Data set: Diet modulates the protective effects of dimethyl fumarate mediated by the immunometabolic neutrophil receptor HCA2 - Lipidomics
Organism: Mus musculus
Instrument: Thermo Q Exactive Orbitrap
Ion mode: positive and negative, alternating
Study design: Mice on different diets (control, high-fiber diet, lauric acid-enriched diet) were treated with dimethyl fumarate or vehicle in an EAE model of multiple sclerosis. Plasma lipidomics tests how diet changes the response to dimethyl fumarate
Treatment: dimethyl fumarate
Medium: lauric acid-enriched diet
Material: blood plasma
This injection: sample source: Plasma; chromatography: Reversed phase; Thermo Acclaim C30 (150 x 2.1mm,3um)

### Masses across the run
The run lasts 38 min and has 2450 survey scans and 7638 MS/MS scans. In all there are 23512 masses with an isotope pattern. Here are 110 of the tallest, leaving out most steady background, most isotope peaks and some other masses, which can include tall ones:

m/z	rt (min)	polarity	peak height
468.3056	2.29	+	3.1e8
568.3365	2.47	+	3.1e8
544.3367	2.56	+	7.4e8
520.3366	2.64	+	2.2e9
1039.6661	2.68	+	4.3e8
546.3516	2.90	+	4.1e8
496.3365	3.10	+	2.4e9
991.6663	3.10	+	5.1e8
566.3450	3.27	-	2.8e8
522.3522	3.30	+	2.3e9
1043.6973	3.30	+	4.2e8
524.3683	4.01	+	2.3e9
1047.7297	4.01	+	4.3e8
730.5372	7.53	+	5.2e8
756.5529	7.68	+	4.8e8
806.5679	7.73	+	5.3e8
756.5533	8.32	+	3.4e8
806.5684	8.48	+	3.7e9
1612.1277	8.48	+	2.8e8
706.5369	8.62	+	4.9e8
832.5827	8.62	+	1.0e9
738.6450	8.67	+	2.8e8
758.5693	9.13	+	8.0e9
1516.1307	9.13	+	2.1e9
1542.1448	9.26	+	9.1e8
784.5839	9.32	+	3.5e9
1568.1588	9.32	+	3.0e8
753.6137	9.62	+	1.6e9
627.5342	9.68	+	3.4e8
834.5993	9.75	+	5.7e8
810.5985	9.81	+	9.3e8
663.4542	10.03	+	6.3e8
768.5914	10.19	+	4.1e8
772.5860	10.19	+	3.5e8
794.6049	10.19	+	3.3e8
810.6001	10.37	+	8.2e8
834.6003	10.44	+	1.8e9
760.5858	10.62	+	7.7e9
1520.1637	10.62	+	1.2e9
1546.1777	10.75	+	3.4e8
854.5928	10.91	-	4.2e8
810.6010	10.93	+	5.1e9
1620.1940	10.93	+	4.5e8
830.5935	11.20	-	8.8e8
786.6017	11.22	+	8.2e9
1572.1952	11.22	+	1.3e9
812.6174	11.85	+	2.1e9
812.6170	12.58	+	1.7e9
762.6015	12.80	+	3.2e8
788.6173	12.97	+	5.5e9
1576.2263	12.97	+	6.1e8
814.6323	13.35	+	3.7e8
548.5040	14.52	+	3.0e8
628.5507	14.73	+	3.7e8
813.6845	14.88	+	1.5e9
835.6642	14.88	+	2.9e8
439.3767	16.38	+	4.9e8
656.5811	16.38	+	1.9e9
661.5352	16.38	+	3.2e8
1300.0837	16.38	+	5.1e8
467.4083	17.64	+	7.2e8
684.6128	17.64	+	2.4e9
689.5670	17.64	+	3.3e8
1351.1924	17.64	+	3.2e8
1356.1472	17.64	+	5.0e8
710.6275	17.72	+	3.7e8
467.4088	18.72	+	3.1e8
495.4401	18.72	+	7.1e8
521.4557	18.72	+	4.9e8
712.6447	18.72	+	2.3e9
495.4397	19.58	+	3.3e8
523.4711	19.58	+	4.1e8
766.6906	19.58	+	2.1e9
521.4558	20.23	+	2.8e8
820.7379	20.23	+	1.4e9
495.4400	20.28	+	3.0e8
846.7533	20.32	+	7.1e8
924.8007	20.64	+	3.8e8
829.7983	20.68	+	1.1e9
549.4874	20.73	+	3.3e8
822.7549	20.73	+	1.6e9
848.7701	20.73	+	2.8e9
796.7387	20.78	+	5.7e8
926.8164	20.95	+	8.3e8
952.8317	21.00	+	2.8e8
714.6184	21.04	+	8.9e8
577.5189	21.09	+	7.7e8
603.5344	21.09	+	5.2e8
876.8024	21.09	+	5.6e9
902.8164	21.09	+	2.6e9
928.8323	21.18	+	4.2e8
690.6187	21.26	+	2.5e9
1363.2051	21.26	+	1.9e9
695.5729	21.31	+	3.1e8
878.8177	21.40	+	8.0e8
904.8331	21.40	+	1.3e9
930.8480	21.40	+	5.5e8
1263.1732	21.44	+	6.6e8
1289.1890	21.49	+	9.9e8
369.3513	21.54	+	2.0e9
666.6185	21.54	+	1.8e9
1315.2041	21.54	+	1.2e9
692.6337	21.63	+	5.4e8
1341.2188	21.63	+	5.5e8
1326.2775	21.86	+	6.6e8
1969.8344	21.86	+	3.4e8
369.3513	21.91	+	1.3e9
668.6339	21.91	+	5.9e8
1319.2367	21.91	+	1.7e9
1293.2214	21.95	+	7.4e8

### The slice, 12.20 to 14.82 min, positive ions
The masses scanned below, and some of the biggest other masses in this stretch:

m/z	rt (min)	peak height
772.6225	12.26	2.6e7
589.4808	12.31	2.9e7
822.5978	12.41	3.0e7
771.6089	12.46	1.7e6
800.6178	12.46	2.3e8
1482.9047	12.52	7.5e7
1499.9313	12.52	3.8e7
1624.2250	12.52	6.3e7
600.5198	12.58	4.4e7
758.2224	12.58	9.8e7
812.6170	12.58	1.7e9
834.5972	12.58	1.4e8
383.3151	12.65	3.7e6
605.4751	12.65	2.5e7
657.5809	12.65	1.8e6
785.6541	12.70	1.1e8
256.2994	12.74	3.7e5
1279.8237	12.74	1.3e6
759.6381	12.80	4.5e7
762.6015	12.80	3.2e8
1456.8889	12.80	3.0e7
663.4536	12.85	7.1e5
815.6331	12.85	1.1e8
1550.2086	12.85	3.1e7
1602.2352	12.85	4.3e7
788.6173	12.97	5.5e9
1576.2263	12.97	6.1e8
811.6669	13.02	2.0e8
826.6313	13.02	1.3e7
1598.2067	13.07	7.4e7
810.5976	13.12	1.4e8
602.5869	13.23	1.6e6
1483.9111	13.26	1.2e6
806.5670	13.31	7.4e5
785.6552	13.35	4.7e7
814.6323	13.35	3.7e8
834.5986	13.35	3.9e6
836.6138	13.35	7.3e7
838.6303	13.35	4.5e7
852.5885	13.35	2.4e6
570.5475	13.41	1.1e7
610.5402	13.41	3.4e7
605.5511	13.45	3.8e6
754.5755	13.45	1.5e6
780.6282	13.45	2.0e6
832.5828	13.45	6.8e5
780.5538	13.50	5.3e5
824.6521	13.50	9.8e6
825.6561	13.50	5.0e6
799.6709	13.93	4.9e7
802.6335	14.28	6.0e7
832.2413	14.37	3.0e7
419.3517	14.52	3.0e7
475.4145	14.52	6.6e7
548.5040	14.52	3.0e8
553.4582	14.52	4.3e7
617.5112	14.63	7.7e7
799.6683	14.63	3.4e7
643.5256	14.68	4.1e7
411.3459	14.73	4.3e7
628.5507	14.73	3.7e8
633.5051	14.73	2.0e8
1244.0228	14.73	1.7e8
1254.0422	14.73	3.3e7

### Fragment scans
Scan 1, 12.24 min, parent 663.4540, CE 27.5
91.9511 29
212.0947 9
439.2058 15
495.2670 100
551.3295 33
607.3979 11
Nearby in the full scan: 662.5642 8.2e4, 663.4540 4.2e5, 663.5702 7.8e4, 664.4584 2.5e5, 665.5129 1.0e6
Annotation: [M+H]+ of C42H63O4P, probably Tris(2,4-di-tert-butylphenyl)phosphate, CC(C)(C)c1ccc(OP(=O)(Oc2ccc(C(C)(C)C)cc2C(C)(C)C)Oc2ccc(C(C)(C)C)cc2C(C)(C)C)c(C(C)(C)C)c1. Confidence 0.78. Class: Organic phosphoric acids and derivatives.
Possible structures for C42H63O4P [M+H]+ (probability):
- Tris(2,4-di-tert-butylphenyl)phosphate, CC(C)(C)c1ccc(OP(=O)(Oc2ccc(C(C)(C)C)cc2C(C)(C)C)Oc2ccc(C(C)(C)C)cc2C(C)(C)C)c(C(C)(C)C)c1: 0.78
- tris(3,5-ditert-butylphenyl) phosphate, CC(C)(C)c1cc(OP(=O)(Oc2cc(C(C)(C)C)cc(C(C)(C)C)c2)Oc2cc(C(C)(C)C)cc(C(C)(C)C)c2)cc(C(C)(C)C)c1: 0.04
- other: 0.18
Annotated peaks:
- 439.2058 C26H32O4P+
- 495.2670 C30H40O4P+
- 551.3295 C34H48O4P+
- 607.3979 C38H56O4P+ loss of C4H8

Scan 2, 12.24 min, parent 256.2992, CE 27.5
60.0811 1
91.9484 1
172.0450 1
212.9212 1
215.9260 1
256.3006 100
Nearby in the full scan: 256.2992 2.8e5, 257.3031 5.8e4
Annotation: Tentative composition C17H38N+.

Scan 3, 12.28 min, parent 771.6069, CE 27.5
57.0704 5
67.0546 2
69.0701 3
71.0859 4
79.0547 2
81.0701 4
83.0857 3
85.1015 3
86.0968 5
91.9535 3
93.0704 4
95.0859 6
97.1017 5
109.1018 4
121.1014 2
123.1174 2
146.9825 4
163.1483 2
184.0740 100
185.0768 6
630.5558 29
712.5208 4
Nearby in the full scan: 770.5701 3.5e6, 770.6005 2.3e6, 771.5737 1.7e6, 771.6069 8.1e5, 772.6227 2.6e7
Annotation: Fragments with one fitting formula: 95.0859 C7H11+, 57.0704 C4H9+. The spectrum may be mixed.

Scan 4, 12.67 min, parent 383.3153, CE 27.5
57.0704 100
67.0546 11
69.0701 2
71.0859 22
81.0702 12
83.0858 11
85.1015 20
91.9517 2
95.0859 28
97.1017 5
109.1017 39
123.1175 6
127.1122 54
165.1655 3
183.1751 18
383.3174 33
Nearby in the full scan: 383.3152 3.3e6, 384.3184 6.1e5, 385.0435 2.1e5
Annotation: Composition C23H43O4+; not identified further. Confidence 0.93. Class: Glycerolipids.
Annotated peaks:
- 57.0704 C4H9+
- 67.0546 C5H7+
- 71.0859 C5H11+
- 81.0702 C6H9+
- 83.0858 C6H11+
- 85.1015 C6H13+
- 95.0859 C7H11+
- 97.1017 C7H13+
- 109.1017 C8H13+
- 123.1175 C9H15+
- 127.1122 C8H15O+
- 183.1751 C12H23O+
- 383.3174 precursor

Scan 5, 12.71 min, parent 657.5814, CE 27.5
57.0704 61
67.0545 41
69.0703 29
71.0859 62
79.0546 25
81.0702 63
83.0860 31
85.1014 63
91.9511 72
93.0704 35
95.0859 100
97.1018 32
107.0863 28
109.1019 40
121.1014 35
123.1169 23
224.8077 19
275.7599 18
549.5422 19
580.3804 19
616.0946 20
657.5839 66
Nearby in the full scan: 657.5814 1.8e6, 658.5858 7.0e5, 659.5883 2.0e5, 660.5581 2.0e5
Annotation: Tentative composition C43H77O4+.
Annotated peaks:
- 57.0704 C4H9+
- 67.0545 C5H7+
- 69.0703 C5H9+
- 71.0859 C5H11+
- 79.0546 C6H7+
- 81.0702 C6H9+
- 83.0860 C6H11+
- 85.1014 C6H13+
- 93.0704 C7H9+
- 95.0859 C7H11+
- 97.1018 C7H13+
- 107.0863 C8H11+
- 109.1019 C8H13+
- 121.1014 C9H13+
- 123.1169 C9H15+
- 549.5422 C40H69+
- 657.5839 precursor

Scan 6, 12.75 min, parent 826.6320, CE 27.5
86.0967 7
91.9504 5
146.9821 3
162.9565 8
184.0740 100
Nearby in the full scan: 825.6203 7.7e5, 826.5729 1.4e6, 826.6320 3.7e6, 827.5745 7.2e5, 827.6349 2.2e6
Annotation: Ion C47H89NO8P+, likely [M+H]+ of C47H88NO8P; structure open. Confidence 0.90.
Annotated peaks:
- 86.0967 C5H12N+
- 184.0740 C5H15NO4P+

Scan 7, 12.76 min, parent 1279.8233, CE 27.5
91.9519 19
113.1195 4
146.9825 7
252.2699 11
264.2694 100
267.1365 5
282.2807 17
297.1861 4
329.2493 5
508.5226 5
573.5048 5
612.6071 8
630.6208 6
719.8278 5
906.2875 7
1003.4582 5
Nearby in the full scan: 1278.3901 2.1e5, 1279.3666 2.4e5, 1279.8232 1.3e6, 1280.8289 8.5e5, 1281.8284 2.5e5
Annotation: Ion C65H119N2O22+, likely [M+H]+ of C65H118N2O22; structure open. Confidence 0.75.
Possible structures for C65H118N2O22 [M+H]+ (probability):
- CCCCCCCCC=CCCCCCCCCCCCCCC(=O)NC(COC1OC(CO)C(OC2OC(CO)C(O)C(OC3(C(=O)O)CC(O)C(NC(=O)CO)C(C(O)C(O)CO)O3)C2O)C(O)C1O)C(O)C=CCCCCCCCCCCCCC: 0.14
- other: 0.86
Annotated peaks:
- 252.2699 C17H34N+
- 264.2694 C18H34N+
- 267.1365 C13H19N2O4+
- 282.2807 C18H36NO+
- 297.1861 C20H25O2+
- 329.2493 C22H33O2+

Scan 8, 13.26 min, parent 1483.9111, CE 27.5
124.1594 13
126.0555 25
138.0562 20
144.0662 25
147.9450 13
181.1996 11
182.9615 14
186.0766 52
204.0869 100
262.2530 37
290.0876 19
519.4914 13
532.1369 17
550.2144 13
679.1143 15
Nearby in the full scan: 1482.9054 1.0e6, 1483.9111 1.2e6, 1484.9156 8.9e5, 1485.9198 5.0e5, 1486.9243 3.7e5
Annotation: Fragments with one fitting formula: 144.0662 C6H10NO3+, 138.0562 C7H8NO2+.

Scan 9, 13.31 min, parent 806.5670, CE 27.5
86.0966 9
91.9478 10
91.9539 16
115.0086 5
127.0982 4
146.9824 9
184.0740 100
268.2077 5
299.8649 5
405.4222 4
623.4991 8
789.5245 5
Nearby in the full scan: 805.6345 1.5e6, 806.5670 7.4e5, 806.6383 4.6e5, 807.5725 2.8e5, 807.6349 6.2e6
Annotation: [M+H]+ of PC 38:6, C46H80NO8P. Confidence 0.96.
Annotated peaks:
- 86.0966 C5H12N+
- 184.0740 C5H15NO4P+
- 268.2077 C19H26N+

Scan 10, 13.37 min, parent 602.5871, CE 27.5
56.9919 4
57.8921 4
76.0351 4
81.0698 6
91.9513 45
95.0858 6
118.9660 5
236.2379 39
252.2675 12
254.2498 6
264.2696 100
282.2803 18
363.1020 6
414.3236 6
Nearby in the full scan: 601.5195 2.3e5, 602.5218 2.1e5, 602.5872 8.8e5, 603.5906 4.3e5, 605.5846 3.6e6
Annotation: Fragments are those of a ceramide. Mass fits Cer 40:2;O2, C40H77NO3, as [M+H-H2O]+.
Annotated peaks:
- 81.0698 C6H9+
- 95.0858 C7H11+
- 236.2379 C16H30N+
- 252.2675 C17H34N+
- 254.2498 C16H32NO+
- 264.2696 C18H34N+
- 282.2803 C18H36NO+

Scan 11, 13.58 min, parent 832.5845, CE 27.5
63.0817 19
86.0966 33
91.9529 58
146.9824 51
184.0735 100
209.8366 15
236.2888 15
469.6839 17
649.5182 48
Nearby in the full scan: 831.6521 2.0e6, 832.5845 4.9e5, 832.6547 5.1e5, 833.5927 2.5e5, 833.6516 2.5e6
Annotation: A weak lead: PC 40:7, C48H82NO8P, [M+H]+. The call may need more than this one scan. Confidence 0.54. The spectrum may be mixed.
Annotated peaks:
- 86.0966 C5H12N+
- 184.0735 C5H15NO4P+

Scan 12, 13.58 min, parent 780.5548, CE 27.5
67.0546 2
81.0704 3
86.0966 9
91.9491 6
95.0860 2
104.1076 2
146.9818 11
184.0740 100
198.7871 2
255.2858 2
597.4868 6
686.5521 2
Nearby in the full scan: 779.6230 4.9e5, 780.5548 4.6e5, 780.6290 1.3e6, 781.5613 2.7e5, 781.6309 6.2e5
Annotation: Probably PC 36:5, C44H78NO8P, as [M+H]+. Confidence 0.81. The spectrum may be mixed.
Annotated peaks:
- 86.0966 C5H12N+
- 184.0740 C5H15NO4P+

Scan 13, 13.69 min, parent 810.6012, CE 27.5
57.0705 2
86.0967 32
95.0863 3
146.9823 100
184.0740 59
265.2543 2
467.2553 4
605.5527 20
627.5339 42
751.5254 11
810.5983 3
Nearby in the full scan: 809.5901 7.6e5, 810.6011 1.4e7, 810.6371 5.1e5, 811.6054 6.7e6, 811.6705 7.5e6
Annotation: Composition C44H86NNaO8P+; not identified further. This scan alone may not settle the call. Confidence 0.93.
Annotated peaks:
- 86.0967 C5H12N+
- 146.9823 C2H5NaO4P+
- 751.5254 C41H77NaO8P+ loss of C3H9N
- 810.5983 precursor

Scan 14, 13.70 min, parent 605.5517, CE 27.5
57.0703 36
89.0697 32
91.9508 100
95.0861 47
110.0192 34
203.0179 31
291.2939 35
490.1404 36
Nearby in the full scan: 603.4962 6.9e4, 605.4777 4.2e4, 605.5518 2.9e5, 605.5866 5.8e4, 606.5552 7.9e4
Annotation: Tentative composition C39H73O4+. Some main peaks are unassigned, so the spectrum may be mixed.

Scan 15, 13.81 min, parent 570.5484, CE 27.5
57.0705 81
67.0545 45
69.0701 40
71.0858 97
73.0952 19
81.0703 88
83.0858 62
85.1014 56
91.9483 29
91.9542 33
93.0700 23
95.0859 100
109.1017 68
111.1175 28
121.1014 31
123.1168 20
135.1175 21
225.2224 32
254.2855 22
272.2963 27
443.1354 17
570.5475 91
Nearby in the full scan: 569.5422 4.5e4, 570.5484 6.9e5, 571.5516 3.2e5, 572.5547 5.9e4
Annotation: Tentative formulas, best first: C35H72NO4+ 0.37. Fragments with one fitting formula: 135.1175 C10H15+, 121.1014 C9H13+, 111.1175 C8H15+, 109.1017 C8H13+, 95.0859 C7H11+, 93.0700 C7H9+, 85.1014 C6H13+, 83.0858 C6H11+, 81.0703 C6H9+, 71.0858 C5H11+, 69.0701 C5H9+, 67.0545 C5H7+, 57.0705 C4H9+.

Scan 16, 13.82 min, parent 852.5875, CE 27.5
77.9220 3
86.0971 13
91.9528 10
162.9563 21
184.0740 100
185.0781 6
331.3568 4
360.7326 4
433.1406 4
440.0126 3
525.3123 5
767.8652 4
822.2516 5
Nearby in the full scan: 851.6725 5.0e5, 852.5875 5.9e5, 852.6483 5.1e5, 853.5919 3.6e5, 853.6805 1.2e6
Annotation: A weak lead: PC 38:2, C46H88NO8P, [M+K]+. Another ion of the same compound would help confirm this. Confidence 0.68.
Annotated peaks:
- 86.0971 C5H12N+
- 162.9563 C2H5KO4P+
- 525.3123 C27H51KO5P+

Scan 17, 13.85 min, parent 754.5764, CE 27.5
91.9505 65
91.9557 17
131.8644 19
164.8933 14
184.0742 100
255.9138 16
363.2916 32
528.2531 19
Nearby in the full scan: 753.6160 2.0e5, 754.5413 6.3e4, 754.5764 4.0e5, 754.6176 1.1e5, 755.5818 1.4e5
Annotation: Tentative composition C43H81NO7P+. Some main peaks are unassigned, so the spectrum may be mixed.

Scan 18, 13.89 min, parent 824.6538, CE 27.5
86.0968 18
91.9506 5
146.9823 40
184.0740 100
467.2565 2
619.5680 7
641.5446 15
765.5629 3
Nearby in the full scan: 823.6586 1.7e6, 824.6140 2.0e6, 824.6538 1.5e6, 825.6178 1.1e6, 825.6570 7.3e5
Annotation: Probably PC O-40:4, C48H90NO7P, as [M+H]+. Confidence 0.87. The spectrum may be mixed.
Annotated peaks:
- 86.0968 C5H12N+
- 184.0740 C5H15NO4P+
- 619.5680 C40H75O4+

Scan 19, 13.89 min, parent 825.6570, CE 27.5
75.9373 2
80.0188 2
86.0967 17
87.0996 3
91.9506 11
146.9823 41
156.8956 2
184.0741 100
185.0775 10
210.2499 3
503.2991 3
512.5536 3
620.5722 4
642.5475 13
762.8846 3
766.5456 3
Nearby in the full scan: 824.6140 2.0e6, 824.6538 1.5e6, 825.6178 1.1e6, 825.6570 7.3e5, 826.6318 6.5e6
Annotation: Probably PC O-40:4, C48H90NO7P, as [M+H]+. The selected precursor is its M+1 isotope peak. Confidence 0.87. The spectrum may be mixed.

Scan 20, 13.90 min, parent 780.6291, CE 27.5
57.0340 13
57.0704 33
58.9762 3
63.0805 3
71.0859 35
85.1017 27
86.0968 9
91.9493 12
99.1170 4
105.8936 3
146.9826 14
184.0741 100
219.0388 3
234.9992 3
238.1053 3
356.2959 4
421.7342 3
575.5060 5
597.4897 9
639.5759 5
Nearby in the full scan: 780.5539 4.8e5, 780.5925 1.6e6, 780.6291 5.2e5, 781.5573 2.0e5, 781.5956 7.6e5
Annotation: Fragments with one fitting formula: 86.0968 C5H12N+, 85.1017 C6H13+, 71.0859 C5H11+, 57.0704 C4H9+, 57.0340 C3H5O+. The spectrum may be mixed.

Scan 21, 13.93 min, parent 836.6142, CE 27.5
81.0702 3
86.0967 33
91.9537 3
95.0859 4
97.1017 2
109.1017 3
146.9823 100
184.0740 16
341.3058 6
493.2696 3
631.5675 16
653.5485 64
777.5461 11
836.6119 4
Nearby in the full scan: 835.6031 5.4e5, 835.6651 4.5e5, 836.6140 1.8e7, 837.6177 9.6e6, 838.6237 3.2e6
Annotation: Appears at about the same time as scan 16, and together they fit one molecule, C46H88NO8P, as [M+K]+ there and [M+Na]+ here. So this ion is probably C46H88NNaO8P+.
Annotated peaks:
- 86.0967 C5H12N+
- 95.0859 C7H11+
- 146.9823 C2H5NaO4P+
- 341.3058 C21H41O3+
- 777.5461 C43H79NaO8P+ loss of C3H9N
- 836.6119 precursor

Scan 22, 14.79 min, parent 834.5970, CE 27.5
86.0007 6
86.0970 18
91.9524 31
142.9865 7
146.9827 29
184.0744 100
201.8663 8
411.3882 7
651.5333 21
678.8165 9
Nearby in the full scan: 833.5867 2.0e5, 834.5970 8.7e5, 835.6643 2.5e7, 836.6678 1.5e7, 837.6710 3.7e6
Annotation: Composition C46H86NNaO8P+; not identified further. Confidence 0.98. Class: Glycerophospholipids. Another ion of the same compound would help confirm this.
Annotated peaks:
- 86.0007 C4HNNa+
- 86.0970 C5H12N+
- 142.9865 C3H5NaO3P+
- 146.9827 C2H5NaO4P+

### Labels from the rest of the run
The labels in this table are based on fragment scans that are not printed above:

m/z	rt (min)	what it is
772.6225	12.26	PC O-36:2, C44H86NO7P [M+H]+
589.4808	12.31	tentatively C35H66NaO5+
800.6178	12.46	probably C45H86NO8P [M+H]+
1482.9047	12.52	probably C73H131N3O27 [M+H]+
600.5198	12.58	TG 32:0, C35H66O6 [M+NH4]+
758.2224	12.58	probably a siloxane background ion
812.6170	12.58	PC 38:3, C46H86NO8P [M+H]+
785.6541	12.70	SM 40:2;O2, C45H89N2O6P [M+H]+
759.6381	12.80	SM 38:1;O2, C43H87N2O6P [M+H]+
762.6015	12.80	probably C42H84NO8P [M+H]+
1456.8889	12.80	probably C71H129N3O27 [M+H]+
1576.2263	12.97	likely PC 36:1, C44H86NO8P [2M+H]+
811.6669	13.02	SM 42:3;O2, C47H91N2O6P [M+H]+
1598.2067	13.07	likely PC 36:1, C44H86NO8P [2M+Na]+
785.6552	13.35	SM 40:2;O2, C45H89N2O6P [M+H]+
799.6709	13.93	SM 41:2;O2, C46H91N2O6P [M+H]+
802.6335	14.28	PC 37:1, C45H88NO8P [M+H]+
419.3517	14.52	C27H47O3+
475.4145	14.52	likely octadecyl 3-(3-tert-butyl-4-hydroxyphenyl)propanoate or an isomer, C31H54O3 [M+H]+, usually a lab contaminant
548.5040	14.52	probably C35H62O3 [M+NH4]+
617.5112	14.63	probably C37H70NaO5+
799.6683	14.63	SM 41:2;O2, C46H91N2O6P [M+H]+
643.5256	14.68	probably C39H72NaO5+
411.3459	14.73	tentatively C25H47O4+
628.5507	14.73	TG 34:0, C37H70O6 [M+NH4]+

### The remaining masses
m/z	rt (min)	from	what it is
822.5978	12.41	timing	probably [M+Na]+ of the molecule that gives 800.6178 (C45H86NO8P)
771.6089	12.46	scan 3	unlabelled
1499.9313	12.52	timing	probably [M+NH4]+ of the molecule that gives 1482.9047 (C73H131N3O27)
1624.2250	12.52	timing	probably [2M+H]+ of the molecule that gives 812.6170 (PC 38:3)
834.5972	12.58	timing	probably [M+Na]+ of the molecule that gives 812.6170 (PC 38:3)
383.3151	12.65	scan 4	C23H43O4+
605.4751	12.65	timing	probably [M+Na]+ of the molecule that gives 600.5198 (TG 32:0)
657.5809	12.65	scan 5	tentatively C43H77O4+
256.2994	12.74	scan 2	tentatively C17H38N+
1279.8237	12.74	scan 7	probably C65H118N2O22 [M+H]+
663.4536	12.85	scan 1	likely Tris(2,4-di-tert-butylphenyl)phosphate, C42H63O4P [M+H]+, usually a lab contaminant
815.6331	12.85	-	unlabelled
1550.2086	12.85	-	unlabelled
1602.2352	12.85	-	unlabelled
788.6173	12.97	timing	probably [M+H]+ of the molecule that gives 1576.2263 (likely PC 36:1)
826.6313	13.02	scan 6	probably C47H88NO8P [M+H]+
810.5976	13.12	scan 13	probably C44H86NNaO8P+
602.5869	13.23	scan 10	Cer 40:2;O2, C40H77NO3 [M+H-H2O]+
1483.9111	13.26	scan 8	unlabelled
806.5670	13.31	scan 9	PC 38:6, C46H80NO8P [M+H]+
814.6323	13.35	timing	probably [M+H]+ of the molecule that gives 852.5885 (tentatively PC 38:2)
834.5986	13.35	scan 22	probably C46H86NNaO8P+
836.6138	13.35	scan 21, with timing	probably [M+Na]+ of the molecule that gives 852.5885 (tentatively PC 38:2)
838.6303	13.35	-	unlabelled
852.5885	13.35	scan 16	tentatively PC 38:2, C46H88NO8P [M+K]+
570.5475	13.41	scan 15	unlabelled
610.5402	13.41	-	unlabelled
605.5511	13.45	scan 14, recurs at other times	tentatively C39H73O4+ (the spectrum may be mixed) (perhaps background, or a peak's tail)
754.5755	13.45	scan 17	tentatively C43H81NO7P+ (the spectrum may be mixed)
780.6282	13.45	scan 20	unlabelled
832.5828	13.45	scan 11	tentatively PC 40:7, C48H82NO8P [M+H]+ (the spectrum may be mixed)
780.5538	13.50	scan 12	likely PC 36:5, C44H78NO8P [M+H]+ (the spectrum may be mixed)
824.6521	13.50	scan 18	likely PC O-40:4, C48H90NO7P [M+H]+ (the spectrum may be mixed)
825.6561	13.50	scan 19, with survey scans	probably an isotope peak of 824.6521
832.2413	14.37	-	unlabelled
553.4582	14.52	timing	probably [M+Na]+ of the molecule that gives 548.5040 (C35H62O3)
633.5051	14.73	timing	probably [M+Na]+ of the molecule that gives 628.5507 (TG 34:0)
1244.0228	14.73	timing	probably [2M+Na]+ of the molecule that gives 628.5507 (TG 34:0)
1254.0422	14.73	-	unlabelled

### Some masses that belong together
- At 12.46 min, 2 masses probably come from one molecule, C45H86NO8P: 800.6178 [M+H]+ and 822.5978 [M+Na]+.
- At 12.52 min, 2 masses probably come from one molecule, C73H131N3O27: 1482.9047 [M+H]+ and 1499.9313 [M+NH4]+.
- At 12.58 min, 3 masses probably come from one molecule, PC 38:3 (C46H86NO8P): 812.6170 [M+H]+, 834.5972 [M+Na]+ and 1624.2250 [2M+H]+.
- At 12.58 min, 2 masses probably come from one molecule, TG 32:0 (C35H66O6): 600.5198 [M+NH4]+ and 605.4751 [M+Na]+.
- At 12.97 min, 2 masses probably come from one molecule, likely PC 36:1 (C44H86NO8P): 1576.2263 [2M+H]+ and 788.6173 [M+H]+.
- At 13.35 min, 3 masses probably come from one molecule, tentatively PC 38:2 (C46H88NO8P): 852.5885 [M+K]+, 814.6323 [M+H]+ and 836.6138 [M+Na]+.
- At 14.52 min, 2 masses probably come from one molecule, C35H62O3: 548.5040 [M+NH4]+ and 553.4582 [M+Na]+.
- At 14.73 min, 3 masses probably come from one molecule, TG 34:0 (C37H70O6): 628.5507 [M+NH4]+, 633.5051 [M+Na]+ and 1244.0228 [2M+Na]+.